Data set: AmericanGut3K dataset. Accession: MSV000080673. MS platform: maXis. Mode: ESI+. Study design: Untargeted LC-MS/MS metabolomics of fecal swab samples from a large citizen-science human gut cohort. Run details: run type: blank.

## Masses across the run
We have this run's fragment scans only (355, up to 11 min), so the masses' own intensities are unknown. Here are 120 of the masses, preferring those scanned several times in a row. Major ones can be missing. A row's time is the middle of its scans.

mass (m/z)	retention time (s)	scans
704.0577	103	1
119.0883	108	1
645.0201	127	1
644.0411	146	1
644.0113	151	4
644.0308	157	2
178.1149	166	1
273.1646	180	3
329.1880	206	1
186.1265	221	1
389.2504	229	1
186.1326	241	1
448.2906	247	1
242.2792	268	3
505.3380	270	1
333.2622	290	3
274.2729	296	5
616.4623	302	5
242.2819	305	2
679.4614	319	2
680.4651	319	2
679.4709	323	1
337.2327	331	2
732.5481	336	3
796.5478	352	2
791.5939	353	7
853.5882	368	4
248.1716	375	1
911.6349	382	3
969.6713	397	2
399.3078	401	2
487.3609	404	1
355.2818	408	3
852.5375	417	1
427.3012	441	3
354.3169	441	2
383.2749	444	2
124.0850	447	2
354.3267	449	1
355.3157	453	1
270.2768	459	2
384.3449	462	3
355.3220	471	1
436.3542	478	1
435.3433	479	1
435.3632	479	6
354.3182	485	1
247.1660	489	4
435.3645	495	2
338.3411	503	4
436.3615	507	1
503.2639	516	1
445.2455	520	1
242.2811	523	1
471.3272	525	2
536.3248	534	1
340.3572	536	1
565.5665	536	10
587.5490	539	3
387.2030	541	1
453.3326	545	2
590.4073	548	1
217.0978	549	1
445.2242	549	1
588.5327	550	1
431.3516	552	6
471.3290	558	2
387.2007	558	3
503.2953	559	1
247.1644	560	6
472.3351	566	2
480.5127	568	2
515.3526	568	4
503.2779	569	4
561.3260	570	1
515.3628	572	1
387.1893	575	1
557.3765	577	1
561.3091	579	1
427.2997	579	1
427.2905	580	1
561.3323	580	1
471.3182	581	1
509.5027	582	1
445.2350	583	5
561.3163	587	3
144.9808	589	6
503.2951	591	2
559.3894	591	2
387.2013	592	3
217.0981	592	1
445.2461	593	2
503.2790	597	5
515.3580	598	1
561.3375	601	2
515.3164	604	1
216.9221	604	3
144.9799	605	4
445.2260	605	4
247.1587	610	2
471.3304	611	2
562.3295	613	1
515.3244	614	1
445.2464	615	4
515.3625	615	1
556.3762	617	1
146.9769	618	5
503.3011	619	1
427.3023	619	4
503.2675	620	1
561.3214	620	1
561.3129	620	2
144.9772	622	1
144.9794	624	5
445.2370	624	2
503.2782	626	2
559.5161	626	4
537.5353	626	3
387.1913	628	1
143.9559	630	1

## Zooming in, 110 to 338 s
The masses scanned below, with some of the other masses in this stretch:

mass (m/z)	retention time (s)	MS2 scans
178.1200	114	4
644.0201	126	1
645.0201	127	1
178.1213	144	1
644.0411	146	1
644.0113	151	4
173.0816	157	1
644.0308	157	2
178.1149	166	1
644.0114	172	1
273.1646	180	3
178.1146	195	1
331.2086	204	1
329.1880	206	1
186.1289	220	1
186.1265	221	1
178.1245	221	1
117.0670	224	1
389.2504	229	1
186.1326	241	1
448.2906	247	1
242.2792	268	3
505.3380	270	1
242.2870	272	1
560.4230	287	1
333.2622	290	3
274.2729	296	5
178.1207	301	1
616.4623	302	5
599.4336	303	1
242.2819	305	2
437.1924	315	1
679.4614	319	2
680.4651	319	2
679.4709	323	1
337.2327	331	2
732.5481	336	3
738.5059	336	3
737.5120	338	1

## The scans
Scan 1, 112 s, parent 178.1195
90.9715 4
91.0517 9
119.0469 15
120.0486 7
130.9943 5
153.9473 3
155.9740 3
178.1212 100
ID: Ion C9H17NNaO+, likely [M+Na]+ of C9H17NO; structure open. This scan alone may not settle the call. Confidence 0.71.
Peaks: 119.0469: C6H8NaO+ loss of C3H9N; 178.1212: C9H17NNaO+ precursor

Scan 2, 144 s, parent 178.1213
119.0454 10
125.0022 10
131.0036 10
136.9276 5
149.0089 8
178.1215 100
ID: Best ion formula, uncertain: C11H16NO+. This scan alone may not settle the call.

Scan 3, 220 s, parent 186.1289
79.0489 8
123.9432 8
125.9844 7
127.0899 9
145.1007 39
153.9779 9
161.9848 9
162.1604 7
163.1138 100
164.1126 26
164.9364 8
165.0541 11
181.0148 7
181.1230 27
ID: Small ions: 145.1007 C11H13+.

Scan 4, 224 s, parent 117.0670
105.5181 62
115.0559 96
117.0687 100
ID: Best ion formula, uncertain: C7H10Na+. This scan alone may not settle the call. Some main peaks are unassigned, so the spectrum may be mixed.

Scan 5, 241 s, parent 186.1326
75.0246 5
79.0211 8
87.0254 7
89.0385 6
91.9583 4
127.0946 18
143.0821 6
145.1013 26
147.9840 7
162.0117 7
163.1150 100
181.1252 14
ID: No annotation.

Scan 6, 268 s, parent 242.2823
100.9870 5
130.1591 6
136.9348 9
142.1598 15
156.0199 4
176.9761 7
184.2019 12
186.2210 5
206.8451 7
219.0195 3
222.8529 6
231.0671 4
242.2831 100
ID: Ion formula C16H36N+; adduct and structure open. This scan alone may not settle the call.

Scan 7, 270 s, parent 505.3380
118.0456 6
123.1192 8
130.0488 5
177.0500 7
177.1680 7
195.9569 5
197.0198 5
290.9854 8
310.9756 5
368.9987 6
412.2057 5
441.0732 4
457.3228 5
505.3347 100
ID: Best ion formula, uncertain: C26H49O9+. This scan alone may not settle the call.

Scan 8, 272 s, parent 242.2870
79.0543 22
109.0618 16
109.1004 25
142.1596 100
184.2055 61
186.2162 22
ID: Unknown.

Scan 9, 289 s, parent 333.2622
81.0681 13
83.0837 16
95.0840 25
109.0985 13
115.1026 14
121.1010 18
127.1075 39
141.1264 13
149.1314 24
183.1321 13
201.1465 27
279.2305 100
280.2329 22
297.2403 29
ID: Ion formula C18H37O5+; adduct and structure open. This scan alone may not settle the call.

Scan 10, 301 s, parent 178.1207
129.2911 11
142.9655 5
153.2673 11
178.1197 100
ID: Best ion formula, uncertain: C9H17NNaO+. This scan alone may not settle the call.

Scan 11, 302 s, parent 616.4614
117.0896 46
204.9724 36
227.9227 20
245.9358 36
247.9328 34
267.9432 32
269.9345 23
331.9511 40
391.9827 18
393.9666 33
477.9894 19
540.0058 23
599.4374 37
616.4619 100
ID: Best ion formula, uncertain: C30H66NO11+. This scan alone may not settle the call. Some main peaks are unassigned, so the spectrum may be mixed.

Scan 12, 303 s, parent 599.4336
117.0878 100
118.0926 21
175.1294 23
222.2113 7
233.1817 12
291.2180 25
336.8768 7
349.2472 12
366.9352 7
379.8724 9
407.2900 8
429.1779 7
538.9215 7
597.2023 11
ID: Best ion formula, uncertain: C30H63O11+. Some main peaks are unassigned, so the spectrum may be mixed.

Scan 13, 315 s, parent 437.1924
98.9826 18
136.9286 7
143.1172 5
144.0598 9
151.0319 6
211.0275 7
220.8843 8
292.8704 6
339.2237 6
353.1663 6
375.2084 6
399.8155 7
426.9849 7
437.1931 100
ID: Best ion formula, uncertain: C24H30NaO6+. This scan alone may not settle the call.

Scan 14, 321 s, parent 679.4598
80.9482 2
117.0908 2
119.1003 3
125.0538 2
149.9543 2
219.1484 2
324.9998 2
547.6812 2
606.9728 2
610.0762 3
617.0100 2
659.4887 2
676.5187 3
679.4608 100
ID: Best ion formula, uncertain: C33H68NaO12+. This ion alone may not settle the call.

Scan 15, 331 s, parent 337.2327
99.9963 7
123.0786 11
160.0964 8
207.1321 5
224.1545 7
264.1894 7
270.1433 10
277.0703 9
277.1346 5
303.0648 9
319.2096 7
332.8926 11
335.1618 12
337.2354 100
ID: Best ion formula, uncertain: C18H34NaO4+. This scan alone may not settle the call.

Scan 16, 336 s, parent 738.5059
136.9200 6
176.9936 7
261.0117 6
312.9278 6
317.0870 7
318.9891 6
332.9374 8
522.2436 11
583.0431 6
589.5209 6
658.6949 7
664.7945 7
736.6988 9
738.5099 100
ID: Best ion formula, uncertain: C39H74NNaO8P+. This scan alone may not settle the call.

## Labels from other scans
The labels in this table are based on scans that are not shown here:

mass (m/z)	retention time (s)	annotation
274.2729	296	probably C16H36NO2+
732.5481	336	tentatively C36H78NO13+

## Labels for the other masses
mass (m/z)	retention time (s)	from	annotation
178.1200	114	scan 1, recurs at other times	probably C9H17NO [M+Na]+ (perhaps background, or a peak's tail)
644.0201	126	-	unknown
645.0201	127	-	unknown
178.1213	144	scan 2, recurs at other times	tentatively C11H16NO+ (perhaps background, or a peak's tail)
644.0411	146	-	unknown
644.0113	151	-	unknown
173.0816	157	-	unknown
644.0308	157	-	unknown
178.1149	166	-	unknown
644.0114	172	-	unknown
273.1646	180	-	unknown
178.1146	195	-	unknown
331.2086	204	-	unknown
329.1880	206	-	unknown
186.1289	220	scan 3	unknown
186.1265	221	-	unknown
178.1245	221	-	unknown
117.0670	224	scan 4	tentatively C7H10Na+ (the spectrum may be mixed)
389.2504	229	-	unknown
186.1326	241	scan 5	unknown
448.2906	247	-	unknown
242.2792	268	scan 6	probably C16H36N+
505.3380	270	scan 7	tentatively C26H49O9+
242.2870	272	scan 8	unknown
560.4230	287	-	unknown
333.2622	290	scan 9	probably C18H37O5+
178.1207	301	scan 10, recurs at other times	tentatively C9H17NNaO+ (perhaps background, or a peak's tail)
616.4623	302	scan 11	tentatively C30H66NO11+ (the spectrum may be mixed)
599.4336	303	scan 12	tentatively C30H63O11+ (the spectrum may be mixed)
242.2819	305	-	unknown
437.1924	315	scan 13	tentatively C24H30NaO6+
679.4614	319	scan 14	tentatively C33H68NaO12+
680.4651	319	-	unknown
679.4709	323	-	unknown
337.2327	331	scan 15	tentatively C18H34NaO4+
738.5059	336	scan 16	tentatively C39H74NNaO8P+
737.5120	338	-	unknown